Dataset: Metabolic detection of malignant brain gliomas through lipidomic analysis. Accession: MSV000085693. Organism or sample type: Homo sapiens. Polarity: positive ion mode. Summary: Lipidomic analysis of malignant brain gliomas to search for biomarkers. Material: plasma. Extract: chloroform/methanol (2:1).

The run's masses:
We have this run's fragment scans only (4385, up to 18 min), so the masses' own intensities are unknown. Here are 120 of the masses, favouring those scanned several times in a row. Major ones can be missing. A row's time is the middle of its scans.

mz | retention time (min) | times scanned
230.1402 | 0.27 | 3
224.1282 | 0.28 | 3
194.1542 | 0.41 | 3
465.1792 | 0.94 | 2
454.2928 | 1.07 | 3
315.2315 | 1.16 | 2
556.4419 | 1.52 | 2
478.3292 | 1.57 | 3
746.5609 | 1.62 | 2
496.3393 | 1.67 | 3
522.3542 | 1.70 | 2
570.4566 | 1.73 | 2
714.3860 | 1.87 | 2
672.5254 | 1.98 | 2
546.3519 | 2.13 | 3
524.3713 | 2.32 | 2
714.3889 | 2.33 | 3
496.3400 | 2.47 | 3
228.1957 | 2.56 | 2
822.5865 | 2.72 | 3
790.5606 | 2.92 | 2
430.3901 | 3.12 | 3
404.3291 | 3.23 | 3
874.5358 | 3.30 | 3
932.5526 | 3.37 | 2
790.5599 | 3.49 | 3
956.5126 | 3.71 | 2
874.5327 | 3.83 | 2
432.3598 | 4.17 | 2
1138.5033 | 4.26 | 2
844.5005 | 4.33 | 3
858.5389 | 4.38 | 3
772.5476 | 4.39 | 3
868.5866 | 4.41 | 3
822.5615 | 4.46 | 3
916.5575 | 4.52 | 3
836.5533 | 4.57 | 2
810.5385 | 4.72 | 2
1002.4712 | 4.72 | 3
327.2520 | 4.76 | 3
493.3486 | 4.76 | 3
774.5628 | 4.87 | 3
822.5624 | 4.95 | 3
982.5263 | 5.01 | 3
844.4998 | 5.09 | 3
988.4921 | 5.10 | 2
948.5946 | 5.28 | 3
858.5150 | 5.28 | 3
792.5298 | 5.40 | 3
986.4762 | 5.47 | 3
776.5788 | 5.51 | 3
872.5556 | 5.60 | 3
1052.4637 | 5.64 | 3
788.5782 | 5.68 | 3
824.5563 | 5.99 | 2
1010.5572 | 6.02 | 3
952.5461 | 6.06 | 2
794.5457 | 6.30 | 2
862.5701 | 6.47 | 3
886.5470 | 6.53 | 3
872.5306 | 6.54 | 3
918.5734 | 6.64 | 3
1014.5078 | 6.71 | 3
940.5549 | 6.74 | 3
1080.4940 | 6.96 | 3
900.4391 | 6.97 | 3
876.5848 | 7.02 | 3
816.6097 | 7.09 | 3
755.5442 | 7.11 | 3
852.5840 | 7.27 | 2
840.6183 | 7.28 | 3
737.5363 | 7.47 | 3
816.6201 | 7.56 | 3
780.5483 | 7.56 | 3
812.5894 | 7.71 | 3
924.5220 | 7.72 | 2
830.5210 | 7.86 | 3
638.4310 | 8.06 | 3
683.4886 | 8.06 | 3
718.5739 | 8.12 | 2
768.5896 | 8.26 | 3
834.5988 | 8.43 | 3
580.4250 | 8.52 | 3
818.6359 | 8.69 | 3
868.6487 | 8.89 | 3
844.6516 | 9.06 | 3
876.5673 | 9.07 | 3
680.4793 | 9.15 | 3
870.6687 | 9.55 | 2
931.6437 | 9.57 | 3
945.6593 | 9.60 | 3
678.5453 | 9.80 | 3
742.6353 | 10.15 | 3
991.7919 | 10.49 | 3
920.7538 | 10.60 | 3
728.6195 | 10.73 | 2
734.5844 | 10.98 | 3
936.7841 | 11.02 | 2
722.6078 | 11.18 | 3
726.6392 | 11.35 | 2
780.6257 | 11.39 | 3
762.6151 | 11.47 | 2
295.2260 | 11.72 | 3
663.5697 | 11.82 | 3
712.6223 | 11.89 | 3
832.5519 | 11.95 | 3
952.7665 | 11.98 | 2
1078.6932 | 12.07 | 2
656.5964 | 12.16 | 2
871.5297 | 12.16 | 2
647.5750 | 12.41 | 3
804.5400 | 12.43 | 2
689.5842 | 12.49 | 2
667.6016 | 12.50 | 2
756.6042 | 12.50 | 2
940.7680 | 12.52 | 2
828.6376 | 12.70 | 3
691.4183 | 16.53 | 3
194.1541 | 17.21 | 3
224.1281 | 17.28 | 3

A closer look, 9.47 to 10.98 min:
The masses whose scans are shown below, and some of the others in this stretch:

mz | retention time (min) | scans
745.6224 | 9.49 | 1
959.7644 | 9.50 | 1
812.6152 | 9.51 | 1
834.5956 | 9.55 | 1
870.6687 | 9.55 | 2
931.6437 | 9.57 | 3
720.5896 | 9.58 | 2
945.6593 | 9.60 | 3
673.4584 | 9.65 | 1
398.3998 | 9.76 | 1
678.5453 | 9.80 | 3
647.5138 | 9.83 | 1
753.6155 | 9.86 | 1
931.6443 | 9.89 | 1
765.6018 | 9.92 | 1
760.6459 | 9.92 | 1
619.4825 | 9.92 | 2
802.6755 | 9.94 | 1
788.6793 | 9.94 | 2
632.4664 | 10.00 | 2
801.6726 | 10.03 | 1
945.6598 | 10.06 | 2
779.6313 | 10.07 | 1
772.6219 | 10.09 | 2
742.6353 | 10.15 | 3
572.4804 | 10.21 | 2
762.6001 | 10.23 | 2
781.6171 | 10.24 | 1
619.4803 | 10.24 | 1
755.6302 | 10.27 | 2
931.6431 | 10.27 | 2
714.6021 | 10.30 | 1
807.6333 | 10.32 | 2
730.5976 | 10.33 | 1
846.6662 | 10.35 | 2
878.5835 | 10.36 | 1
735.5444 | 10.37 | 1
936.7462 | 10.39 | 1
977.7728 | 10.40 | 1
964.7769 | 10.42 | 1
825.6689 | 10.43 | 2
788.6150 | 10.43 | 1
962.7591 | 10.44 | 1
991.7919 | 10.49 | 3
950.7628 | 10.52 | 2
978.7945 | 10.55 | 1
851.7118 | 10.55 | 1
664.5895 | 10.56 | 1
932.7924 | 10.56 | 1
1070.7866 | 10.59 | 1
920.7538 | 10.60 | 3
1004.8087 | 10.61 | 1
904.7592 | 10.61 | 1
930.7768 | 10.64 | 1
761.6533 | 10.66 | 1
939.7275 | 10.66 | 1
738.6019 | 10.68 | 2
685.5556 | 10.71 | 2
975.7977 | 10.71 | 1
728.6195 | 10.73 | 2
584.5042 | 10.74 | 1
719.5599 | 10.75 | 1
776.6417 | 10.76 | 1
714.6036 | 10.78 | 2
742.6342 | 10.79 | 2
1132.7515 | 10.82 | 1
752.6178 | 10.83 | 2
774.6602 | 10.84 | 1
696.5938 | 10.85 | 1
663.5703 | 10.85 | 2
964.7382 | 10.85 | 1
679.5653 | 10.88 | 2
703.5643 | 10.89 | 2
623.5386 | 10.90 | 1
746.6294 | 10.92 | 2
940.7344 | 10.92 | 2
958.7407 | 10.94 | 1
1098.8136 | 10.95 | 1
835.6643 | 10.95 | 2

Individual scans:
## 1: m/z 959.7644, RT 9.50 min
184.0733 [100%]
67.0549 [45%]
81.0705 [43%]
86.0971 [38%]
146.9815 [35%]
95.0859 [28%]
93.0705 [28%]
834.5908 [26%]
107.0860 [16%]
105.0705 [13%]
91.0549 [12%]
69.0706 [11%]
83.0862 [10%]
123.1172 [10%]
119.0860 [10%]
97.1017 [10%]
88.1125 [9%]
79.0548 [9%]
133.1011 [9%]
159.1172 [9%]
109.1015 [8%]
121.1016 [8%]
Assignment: Fragments with one fitting formula: 159.1172 C12H15+, 123.1172 C9H15+, 121.1016 C9H13+, 119.0860 C9H11+, 109.1015 C8H13+, 107.0860 C8H11+, 105.0705 C8H9+, 97.1017 C7H13+, 95.0859 C7H11+, 93.0705 C7H9+, 91.0549 C7H7+, 88.1125 C5H14N+, 86.0971 C5H12N+, 83.0862 C6H11+, 81.0705 C6H9+, 79.0548 C6H7+, 69.0706 C5H9+, 67.0549 C5H7+. No formula scored well. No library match.

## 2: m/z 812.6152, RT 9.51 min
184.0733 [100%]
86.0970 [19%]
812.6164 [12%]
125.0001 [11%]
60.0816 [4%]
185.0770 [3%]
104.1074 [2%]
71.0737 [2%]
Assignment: phosphatidylcholine; PC 38:3; C46H86NO8P; [M+H]+.
Assigned peaks: 812.6164 precursor; 125.0001 C2H6O4P+; 86.0970 C5H12N+

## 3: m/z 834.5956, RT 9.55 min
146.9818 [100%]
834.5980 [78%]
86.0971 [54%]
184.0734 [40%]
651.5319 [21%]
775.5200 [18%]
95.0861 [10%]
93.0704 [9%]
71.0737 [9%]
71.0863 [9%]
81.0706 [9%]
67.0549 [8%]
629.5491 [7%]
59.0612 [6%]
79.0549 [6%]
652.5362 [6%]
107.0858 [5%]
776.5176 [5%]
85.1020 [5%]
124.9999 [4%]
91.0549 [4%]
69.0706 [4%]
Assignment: Appears at about the same time as scan 2, and together they fit one molecule, C46H86NO8P, as [M+H]+ there and [M+Na]+ here. That would make the ion C46H86NNaO8P+.
Assigned peaks: 834.5980 precursor; 776.5176 C42H76NNaO8P+; 146.9818 C2H5NaO4P+; 107.0858 C8H11+; 95.0861 C7H11+; 93.0704 C7H9+; 86.0971 C5H12N+; 85.1020 C6H13+; 81.0706 C6H9+; 79.0549 C6H7+; 71.0863 C5H11+; 67.0549 C5H7+

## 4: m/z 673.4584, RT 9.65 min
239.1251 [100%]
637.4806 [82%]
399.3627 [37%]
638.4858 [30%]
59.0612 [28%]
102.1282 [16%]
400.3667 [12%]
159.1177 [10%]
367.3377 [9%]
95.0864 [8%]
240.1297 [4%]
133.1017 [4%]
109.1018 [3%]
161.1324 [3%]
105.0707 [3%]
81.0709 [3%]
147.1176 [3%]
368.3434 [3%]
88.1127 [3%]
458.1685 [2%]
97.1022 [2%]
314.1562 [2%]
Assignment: Best formula C35H60ClF3N6O as [M+H]+; not identified further.
Assigned peaks: 637.4806 C35H60F3N6O+; 102.1282 C6H16N+; 95.0864 C7H11+; 59.0612 C2H7N2+

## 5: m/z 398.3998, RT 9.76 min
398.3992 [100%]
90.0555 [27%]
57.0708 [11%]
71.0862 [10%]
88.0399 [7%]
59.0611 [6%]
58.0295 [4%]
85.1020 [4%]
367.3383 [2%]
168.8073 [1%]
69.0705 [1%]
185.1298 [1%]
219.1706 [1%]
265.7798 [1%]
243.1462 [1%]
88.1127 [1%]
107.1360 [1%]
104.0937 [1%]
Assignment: Likely formula C25H51NO2 ([M+H]+, ion C25H52NO2+). (p = 0.93).
Assigned peaks: 398.3992 precursor; 90.0555 C3H8NO2+; 88.1127 C5H14N+; 88.0399 C3H6NO2+; 85.1020 C6H13+; 71.0862 C5H11+; 69.0705 C5H9+; 58.0295 C2H4NO+; 57.0708 C4H9+

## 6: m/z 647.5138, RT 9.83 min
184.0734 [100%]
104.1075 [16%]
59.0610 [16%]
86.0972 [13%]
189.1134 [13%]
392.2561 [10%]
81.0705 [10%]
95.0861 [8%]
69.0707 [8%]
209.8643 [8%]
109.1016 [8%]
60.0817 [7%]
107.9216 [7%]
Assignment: Level 3: SM 30:1;O2 | C35H71N2O6P | [M+H]+. Sum composition; the individual chains are not resolved.
Assigned peaks: 392.2561 C19H39NO5P+; 109.1016 C8H13+; 104.1075 C5H14NO+; 95.0861 C7H11+; 86.0972 C5H12N+; 81.0705 C6H9+; 69.0707 C5H9+; 60.0817 C3H10N+; 59.0610 C2H7N2+

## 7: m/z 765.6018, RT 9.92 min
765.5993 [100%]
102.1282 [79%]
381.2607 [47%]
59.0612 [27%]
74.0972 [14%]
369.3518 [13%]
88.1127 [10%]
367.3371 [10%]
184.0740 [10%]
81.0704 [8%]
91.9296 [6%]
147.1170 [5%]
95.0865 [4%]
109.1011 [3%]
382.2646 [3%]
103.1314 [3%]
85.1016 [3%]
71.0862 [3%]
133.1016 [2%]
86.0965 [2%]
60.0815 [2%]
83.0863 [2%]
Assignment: Best ion formula, uncertain: C47H82NaO6+. This ion alone may not settle the call.

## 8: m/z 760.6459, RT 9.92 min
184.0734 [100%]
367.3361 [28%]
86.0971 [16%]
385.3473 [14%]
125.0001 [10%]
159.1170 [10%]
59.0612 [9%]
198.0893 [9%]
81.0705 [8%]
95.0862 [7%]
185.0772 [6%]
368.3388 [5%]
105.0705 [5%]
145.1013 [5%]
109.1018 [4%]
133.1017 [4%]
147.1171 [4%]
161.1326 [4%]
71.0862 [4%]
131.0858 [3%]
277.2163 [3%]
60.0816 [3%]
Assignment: Fragments with one fitting formula: 159.1170 C12H15+, 105.0705 C8H9+, 95.0862 C7H11+, 86.0971 C5H12N+, 81.0705 C6H9+, 59.0612 C2H7N2+. No formula scored well. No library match.

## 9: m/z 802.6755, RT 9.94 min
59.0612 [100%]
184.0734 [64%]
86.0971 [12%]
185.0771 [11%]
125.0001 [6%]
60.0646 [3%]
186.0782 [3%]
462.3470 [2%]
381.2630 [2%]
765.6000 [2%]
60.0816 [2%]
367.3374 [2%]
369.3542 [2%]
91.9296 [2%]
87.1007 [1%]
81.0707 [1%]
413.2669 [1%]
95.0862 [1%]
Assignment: Ion formula C45H93N3O6P+; adduct and structure open. This ion alone may not settle the call. (p = 0.91).
Assigned peaks: 125.0001 C2H6O4P+; 86.0971 C5H12N+; 59.0612 C2H7N2+

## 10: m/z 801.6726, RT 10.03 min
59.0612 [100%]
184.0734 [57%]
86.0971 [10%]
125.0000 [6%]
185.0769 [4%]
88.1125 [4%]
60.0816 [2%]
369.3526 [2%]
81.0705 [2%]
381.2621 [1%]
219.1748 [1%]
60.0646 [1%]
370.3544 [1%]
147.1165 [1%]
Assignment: Fragments with one fitting formula: 86.0971 C5H12N+, 59.0612 C2H7N2+. No formula scored well. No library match.

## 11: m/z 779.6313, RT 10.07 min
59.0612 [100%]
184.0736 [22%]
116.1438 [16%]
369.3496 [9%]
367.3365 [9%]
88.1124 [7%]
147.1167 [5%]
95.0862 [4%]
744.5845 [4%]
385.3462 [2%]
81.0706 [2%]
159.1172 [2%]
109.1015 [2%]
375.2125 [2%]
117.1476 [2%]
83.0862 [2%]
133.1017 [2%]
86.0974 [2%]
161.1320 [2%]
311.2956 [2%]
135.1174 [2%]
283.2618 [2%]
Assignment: Fragments with one fitting formula: 116.1438 C7H18N+, 88.1124 C5H14N+, 59.0612 C2H7N2+. No formula scored well. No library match.

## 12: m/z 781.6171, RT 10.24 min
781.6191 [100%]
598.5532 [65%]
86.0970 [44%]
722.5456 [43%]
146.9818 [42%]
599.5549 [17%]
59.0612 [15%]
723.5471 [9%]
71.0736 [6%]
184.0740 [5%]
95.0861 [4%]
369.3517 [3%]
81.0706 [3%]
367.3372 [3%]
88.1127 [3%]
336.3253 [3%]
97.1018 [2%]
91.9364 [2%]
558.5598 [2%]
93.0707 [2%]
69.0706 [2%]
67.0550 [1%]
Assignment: Ion formula C43H87N2NaO6P+; adduct and structure open. (p = 0.92). Likely class: Sphingolipids.
Assigned peaks: 781.6191 precursor; 722.5456 C40H78NNaO6P+; 95.0861 C7H11+; 88.1127 C5H14N+; 86.0970 C5H12N+; 81.0706 C6H9+; 59.0612 C2H7N2+

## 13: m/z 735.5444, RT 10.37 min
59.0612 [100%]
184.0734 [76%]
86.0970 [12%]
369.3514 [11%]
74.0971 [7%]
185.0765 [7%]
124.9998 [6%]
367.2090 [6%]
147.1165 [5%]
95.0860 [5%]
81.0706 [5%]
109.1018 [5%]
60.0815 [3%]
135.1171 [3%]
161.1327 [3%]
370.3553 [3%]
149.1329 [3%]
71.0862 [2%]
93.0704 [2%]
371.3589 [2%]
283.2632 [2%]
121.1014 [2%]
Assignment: Fragments with one fitting formula: 86.0970 C5H12N+, 74.0971 C4H12N+, 59.0612 C2H7N2+. No formula scored well. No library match.

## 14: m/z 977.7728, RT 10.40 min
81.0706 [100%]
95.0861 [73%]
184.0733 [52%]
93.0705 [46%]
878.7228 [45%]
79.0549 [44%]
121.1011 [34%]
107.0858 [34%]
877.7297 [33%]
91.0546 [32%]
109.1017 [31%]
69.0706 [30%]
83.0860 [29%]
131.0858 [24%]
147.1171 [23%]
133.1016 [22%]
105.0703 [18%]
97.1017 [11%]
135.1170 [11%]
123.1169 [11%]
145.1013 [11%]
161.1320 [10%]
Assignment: Fragments with one fitting formula: 147.1171 C11H15+, 145.1013 C11H13+, 135.1170 C10H15+, 133.1016 C10H13+, 131.0858 C10H11+, 123.1169 C9H15+, 121.1011 C9H13+, 109.1017 C8H13+, 107.0858 C8H11+, 105.0703 C8H9+, 97.1017 C7H13+, 95.0861 C7H11+, 93.0705 C7H9+, 91.0546 C7H7+, 83.0860 C6H11+, 81.0706 C6H9+, 79.0549 C6H7+, 69.0706 C5H9+. Commonly read as 91.0546 (benzyl or tropylium), though other structures fit. No formula scored well. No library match.

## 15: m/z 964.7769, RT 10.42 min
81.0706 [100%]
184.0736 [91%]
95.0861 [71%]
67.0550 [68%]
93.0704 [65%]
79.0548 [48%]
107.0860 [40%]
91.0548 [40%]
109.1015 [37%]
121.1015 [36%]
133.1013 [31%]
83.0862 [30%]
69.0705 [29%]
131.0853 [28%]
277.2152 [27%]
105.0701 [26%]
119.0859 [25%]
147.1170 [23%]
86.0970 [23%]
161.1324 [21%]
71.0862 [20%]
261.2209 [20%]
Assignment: Fragments with one fitting formula: 147.1170 C11H15+, 133.1013 C10H13+, 121.1015 C9H13+, 119.0859 C9H11+, 109.1015 C8H13+, 107.0860 C8H11+, 105.0701 C8H9+, 95.0861 C7H11+, 93.0704 C7H9+, 91.0548 C7H7+, 86.0970 C5H12N+, 83.0862 C6H11+, 81.0706 C6H9+, 79.0548 C6H7+, 71.0862 C5H11+, 69.0705 C5H9+, 67.0550 C5H7+. Commonly read as 91.0548 (benzyl or tropylium), though other structures fit. No formula scored well. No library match.

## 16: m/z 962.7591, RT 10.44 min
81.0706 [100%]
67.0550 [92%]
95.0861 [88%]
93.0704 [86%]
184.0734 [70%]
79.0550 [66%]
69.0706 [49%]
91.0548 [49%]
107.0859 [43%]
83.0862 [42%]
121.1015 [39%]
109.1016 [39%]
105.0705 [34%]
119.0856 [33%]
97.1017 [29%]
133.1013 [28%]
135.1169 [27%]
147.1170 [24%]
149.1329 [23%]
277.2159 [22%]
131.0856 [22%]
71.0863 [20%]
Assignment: Fragments with one fitting formula: 149.1329 C11H17+, 147.1170 C11H15+, 135.1169 C10H15+, 133.1013 C10H13+, 131.0856 C10H11+, 121.1015 C9H13+, 119.0856 C9H11+, 109.1016 C8H13+, 107.0859 C8H11+, 105.0705 C8H9+, 97.1017 C7H13+, 95.0861 C7H11+, 93.0704 C7H9+, 91.0548 C7H7+, 83.0862 C6H11+, 81.0706 C6H9+, 79.0550 C6H7+, 71.0863 C5H11+, 69.0706 C5H9+, 67.0550 C5H7+. Commonly read as 91.0548 (benzyl or tropylium), though other structures fit. No formula scored well. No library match.

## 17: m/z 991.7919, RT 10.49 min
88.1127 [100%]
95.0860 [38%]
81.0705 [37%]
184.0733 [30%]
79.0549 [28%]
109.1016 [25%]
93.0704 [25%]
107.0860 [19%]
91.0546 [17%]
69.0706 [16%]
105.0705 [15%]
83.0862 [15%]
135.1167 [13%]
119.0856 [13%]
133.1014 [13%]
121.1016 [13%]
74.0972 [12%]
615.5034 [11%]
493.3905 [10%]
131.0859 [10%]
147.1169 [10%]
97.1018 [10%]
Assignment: Fragments with one fitting formula: 147.1169 C11H15+, 133.1014 C10H13+, 131.0859 C10H11+, 121.1016 C9H13+, 119.0856 C9H11+, 109.1016 C8H13+, 107.0860 C8H11+, 105.0705 C8H9+, 97.1018 C7H13+, 95.0860 C7H11+, 93.0704 C7H9+, 91.0546 C7H7+, 88.1127 C5H14N+, 83.0862 C6H11+, 81.0705 C6H9+, 79.0549 C6H7+, 74.0972 C4H12N+, 69.0706 C5H9+. Commonly read as 91.0546 (benzyl or tropylium), though other structures fit. No formula scored well. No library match.

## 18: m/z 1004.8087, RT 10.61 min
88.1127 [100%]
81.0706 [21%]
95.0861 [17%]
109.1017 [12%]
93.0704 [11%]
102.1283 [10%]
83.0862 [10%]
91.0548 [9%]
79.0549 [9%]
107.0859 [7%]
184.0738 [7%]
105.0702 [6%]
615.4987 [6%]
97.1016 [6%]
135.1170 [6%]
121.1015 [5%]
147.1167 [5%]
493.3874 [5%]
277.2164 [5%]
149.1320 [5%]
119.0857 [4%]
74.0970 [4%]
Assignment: Fragments with one fitting formula: 135.1170 C10H15+, 121.1015 C9H13+, 109.1017 C8H13+, 107.0859 C8H11+, 105.0702 C8H9+, 102.1283 C6H16N+, 97.1016 C7H13+, 95.0861 C7H11+, 93.0704 C7H9+, 91.0548 C7H7+, 88.1127 C5H14N+, 83.0862 C6H11+, 81.0706 C6H9+, 79.0549 C6H7+. No formula scored well. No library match.

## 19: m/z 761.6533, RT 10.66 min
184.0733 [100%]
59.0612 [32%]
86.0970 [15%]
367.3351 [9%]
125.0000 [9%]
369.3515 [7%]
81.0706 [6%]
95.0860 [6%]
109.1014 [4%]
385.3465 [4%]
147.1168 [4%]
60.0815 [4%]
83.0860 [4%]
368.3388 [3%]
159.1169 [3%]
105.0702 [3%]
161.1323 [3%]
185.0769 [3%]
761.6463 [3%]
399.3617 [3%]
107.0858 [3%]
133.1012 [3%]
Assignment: Lipid: SM 38:0;O2 (C43H89N2O6P, [M+H]+). Sum composition; the individual chains are not resolved.
Assigned peaks: 147.1168 C11H15+; 125.0000 C2H6O4P+; 109.1014 C8H13+; 95.0860 C7H11+; 86.0970 C5H12N+; 81.0706 C6H9+; 59.0612 C2H7N2+

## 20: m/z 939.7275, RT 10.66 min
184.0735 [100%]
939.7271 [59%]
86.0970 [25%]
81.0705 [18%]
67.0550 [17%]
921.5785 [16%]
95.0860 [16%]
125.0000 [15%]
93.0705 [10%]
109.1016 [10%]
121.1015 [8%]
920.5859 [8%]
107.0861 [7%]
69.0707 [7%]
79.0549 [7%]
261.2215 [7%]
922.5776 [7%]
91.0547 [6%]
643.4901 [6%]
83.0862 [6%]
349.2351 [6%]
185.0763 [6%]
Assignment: Fragments with one fitting formula: 121.1015 C9H13+, 109.1016 C8H13+, 107.0861 C8H11+, 95.0860 C7H11+, 93.0705 C7H9+, 91.0547 C7H7+, 86.0970 C5H12N+, 83.0862 C6H11+, 81.0705 C6H9+, 79.0549 C6H7+, 69.0707 C5H9+, 67.0550 C5H7+. No formula scored well. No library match.

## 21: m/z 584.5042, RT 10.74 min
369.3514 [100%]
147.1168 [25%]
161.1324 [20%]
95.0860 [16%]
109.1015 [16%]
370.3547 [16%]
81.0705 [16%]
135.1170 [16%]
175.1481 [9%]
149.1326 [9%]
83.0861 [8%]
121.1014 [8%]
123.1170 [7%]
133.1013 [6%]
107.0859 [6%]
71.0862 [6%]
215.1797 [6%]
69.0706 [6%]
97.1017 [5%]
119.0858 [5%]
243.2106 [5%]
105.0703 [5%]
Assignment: Best ion formula, uncertain: C38H66NO3+. (p = 0.59).
Chance of each structure for C38H62O3 [M+NH4]+: CC(C)=CCCC(C)=CCOC(=O)OC1CCC2(C)C(=CCC3C2CCC2(C)C(C(C)CCCC(C)C)CCC32)C1, p=0.10; other, p=0.90
Assigned peaks: 369.3514 C27H45+; 243.2106 C18H27+; 215.1797 C16H23+; 175.1481 C13H19+; 161.1324 C12H17+; 149.1326 C11H17+; 147.1168 C11H15+; 135.1170 C10H15+; 133.1013 C10H13+; 123.1170 C9H15+; 121.1014 C9H13+; 119.0858 C9H11+; 109.1015 C8H13+; 107.0859 C8H11+; 105.0703 C8H9+; 97.1017 C7H13+; 95.0860 C7H11+; 83.0861 C6H11+; 81.0705 C6H9+; 71.0862 C5H11+; 69.0706 C5H9+

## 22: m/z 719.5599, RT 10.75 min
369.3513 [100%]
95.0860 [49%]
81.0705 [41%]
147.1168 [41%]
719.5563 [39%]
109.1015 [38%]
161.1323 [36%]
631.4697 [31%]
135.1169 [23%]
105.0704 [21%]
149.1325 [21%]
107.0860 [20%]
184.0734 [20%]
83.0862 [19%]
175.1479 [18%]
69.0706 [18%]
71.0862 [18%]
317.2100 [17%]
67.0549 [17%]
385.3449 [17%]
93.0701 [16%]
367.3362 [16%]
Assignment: Best ion formula, uncertain: C47H75O5+. A better scan would help confirm this. (p = 0.78).
Assigned peaks: 719.5563 precursor; 631.4697 C42H63O4+; 385.3449 C27H45O+; 369.3513 C27H45+; 367.3362 C27H43+; 317.2100 C20H29O3+; 175.1479 C13H19+; 161.1323 C12H17+; 149.1325 C11H17+; 147.1168 C11H15+; 135.1169 C10H15+; 109.1015 C8H13+; 107.0860 C8H11+; 105.0704 C8H9+; 95.0860 C7H11+; 93.0701 C7H9+; 83.0862 C6H11+; 81.0705 C6H9+; 71.0862 C5H11+; 69.0706 C5H9+; 67.0549 C5H7+

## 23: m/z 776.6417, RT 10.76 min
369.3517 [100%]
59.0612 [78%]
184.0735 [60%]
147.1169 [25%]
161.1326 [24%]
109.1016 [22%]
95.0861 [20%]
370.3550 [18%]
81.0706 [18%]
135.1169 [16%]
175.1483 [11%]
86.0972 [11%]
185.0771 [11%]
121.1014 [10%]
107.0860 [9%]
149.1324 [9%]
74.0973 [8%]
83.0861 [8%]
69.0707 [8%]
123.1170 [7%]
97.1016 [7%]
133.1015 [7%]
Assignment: Fragments with one fitting formula: 147.1169 C11H15+, 135.1169 C10H15+, 133.1015 C10H13+, 123.1170 C9H15+, 121.1014 C9H13+, 109.1016 C8H13+, 107.0860 C8H11+, 97.1016 C7H13+, 95.0861 C7H11+, 86.0972 C5H12N+, 83.0861 C6H11+, 81.0706 C6H9+, 74.0973 C4H12N+, 69.0707 C5H9+, 59.0612 C2H7N2+. No formula scored well. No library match.

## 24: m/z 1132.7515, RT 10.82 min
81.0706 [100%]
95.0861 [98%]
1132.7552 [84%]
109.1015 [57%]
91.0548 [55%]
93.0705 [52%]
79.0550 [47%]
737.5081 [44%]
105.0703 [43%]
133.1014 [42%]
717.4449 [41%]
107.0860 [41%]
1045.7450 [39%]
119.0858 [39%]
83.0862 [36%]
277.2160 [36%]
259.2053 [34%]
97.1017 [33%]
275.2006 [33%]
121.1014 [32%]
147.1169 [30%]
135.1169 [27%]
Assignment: Fragments with one fitting formula: 147.1169 C11H15+, 135.1169 C10H15+, 133.1014 C10H13+, 121.1014 C9H13+, 119.0858 C9H11+, 109.1015 C8H13+, 107.0860 C8H11+, 105.0703 C8H9+, 97.1017 C7H13+, 95.0861 C7H11+, 93.0705 C7H9+, 91.0548 C7H7+, 83.0862 C6H11+, 81.0706 C6H9+, 79.0550 C6H7+. Commonly read as 91.0548 (benzyl or tropylium), though other structures fit. No formula scored well. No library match.

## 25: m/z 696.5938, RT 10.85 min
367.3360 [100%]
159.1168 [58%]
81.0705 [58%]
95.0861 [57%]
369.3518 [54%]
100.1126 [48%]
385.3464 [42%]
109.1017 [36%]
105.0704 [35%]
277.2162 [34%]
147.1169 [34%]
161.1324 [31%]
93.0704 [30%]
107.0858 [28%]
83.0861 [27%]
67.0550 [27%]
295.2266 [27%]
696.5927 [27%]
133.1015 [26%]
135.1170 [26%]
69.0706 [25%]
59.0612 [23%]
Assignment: Ion formula C45H78NO4+; adduct and structure open. (p = 0.97). Likely class: Steroids and steroid derivatives.
Assigned peaks: 696.5927 precursor; 385.3464 C27H45O+; 369.3518 C27H45+; 367.3360 C27H43+; 295.2266 C18H31O3+; 277.2162 C18H29O2+; 161.1324 C12H17+; 159.1168 C12H15+; 147.1169 C11H15+; 135.1170 C10H15+; 133.1015 C10H13+; 109.1017 C8H13+; 107.0858 C8H11+; 105.0704 C8H9+; 95.0861 C7H11+; 93.0704 C7H9+; 83.0861 C6H11+; 81.0705 C6H9+; 69.0706 C5H9+; 67.0550 C5H7+

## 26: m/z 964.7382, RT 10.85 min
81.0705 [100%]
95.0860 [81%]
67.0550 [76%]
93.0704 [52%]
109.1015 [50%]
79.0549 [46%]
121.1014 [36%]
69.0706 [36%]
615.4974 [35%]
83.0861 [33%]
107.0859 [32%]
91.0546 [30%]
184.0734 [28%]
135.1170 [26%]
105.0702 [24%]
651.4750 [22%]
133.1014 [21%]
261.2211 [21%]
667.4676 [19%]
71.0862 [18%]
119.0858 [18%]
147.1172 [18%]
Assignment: Best formula C63H94O6 as [M+NH4]+; not identified further.
Assigned peaks: 651.4750 C45H63O3+; 261.2211 C18H29O+; 147.1172 C11H15+; 135.1170 C10H15+; 133.1014 C10H13+; 121.1014 C9H13+; 119.0858 C9H11+; 109.1015 C8H13+; 107.0859 C8H11+; 105.0702 C8H9+; 95.0860 C7H11+; 93.0704 C7H9+; 91.0546 C7H7+; 83.0861 C6H11+; 81.0705 C6H9+; 79.0549 C6H7+; 71.0862 C5H11+; 69.0706 C5H9+; 67.0550 C5H7+

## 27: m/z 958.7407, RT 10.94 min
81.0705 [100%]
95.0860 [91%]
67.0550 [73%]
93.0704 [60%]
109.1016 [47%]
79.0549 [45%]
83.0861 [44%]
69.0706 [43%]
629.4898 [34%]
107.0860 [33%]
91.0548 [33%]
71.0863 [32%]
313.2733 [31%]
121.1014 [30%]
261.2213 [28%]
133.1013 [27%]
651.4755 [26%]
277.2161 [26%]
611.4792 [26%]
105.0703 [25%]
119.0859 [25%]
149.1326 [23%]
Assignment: Fragments with one fitting formula: 149.1326 C11H17+, 133.1013 C10H13+, 121.1014 C9H13+, 119.0859 C9H11+, 109.1016 C8H13+, 107.0860 C8H11+, 105.0703 C8H9+, 95.0860 C7H11+, 93.0704 C7H9+, 91.0548 C7H7+, 83.0861 C6H11+, 81.0705 C6H9+, 79.0549 C6H7+, 71.0863 C5H11+, 69.0706 C5H9+, 67.0550 C5H7+. Commonly read as 91.0548 (benzyl or tropylium), though other structures fit. No formula scored well. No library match.

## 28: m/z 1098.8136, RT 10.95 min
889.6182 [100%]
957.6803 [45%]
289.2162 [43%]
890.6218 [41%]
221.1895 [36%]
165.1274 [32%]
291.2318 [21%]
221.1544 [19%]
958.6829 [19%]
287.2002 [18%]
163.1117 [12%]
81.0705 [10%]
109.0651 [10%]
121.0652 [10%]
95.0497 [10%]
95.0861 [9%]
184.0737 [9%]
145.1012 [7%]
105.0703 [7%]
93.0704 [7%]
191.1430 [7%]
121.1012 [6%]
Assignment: Fragments with one fitting formula: 121.1012 C9H13+, 105.0703 C8H9+, 95.0861 C7H11+, 93.0704 C7H9+, 81.0705 C6H9+. No formula scored well. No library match.

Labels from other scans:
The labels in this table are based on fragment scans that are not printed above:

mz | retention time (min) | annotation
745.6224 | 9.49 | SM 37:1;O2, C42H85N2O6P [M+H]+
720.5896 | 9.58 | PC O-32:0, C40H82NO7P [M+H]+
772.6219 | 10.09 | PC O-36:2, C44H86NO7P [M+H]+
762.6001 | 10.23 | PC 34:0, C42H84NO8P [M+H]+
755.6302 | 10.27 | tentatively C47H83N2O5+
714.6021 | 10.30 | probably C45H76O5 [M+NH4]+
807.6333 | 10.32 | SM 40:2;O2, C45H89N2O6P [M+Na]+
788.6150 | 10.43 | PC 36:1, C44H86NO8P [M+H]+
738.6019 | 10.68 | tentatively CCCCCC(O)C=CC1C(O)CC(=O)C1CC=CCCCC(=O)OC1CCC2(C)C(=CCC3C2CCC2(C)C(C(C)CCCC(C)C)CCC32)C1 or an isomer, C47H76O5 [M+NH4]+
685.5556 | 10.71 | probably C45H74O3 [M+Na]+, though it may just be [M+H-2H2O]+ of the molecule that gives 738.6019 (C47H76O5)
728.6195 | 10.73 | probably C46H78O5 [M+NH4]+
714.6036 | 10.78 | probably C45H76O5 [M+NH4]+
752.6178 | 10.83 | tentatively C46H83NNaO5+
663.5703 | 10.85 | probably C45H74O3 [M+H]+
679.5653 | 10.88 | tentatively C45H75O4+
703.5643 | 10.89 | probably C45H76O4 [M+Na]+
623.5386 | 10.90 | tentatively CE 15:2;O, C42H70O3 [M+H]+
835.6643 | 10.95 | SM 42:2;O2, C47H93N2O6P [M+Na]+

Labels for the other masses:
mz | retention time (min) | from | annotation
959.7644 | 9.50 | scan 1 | unknown
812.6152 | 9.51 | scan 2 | PC 38:3, C46H86NO8P [M+H]+
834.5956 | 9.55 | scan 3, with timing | probably [M+Na]+ of the molecule that gives 812.6152 (PC 38:3)
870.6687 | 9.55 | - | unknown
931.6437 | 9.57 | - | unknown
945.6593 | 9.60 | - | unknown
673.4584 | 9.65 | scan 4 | probably C35H60ClF3N6O [M+H]+
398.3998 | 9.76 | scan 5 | probably C25H51NO2 [M+H]+
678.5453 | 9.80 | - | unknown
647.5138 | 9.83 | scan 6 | SM 30:1;O2, C35H71N2O6P [M+H]+
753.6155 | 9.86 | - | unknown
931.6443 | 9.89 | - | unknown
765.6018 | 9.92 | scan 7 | tentatively C47H82NaO6+
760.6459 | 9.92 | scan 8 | unknown
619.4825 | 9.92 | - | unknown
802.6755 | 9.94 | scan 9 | probably C45H93N3O6P+
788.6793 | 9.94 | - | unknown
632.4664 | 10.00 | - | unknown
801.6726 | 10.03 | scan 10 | unknown
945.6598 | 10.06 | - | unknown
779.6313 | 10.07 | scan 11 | unknown
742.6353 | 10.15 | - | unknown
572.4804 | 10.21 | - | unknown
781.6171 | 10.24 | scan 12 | C43H87N2NaO6P+
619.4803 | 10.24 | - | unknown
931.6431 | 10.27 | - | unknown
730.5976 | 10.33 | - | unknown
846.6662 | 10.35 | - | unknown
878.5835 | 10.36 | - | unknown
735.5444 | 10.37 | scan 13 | unknown
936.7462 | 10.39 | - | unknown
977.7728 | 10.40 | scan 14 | unknown
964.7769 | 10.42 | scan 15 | unknown
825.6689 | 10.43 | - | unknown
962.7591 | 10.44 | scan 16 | unknown
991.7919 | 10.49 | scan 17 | unknown
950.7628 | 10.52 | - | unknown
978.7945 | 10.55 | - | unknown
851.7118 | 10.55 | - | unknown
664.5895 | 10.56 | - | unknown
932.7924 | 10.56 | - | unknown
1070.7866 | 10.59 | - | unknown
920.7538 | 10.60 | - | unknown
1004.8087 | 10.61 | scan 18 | unknown
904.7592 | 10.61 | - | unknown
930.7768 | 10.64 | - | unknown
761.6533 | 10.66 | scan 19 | SM 38:0;O2, C43H89N2O6P [M+H]+
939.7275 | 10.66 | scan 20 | unknown
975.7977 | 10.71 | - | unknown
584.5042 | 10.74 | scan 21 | tentatively C38H66NO3+
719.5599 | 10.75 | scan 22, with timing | tentatively C47H75O5+, though it may just be [M+Na]+ of the molecule that gives 714.6036 (C45H76O5)
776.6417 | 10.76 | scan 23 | unknown
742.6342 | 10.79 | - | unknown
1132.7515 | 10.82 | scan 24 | unknown
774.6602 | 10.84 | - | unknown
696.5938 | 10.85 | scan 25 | C45H78NO4+
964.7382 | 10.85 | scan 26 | probably C63H94O6 [M+NH4]+
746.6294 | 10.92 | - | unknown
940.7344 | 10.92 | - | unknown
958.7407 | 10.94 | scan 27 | unknown
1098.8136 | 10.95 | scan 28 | unknown

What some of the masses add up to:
- At 9.51 min, 2 masses probably come from one molecule, PC 38:3 (C46H86NO8P): 812.6152 [M+H]+ and 834.5956 [M+Na]+.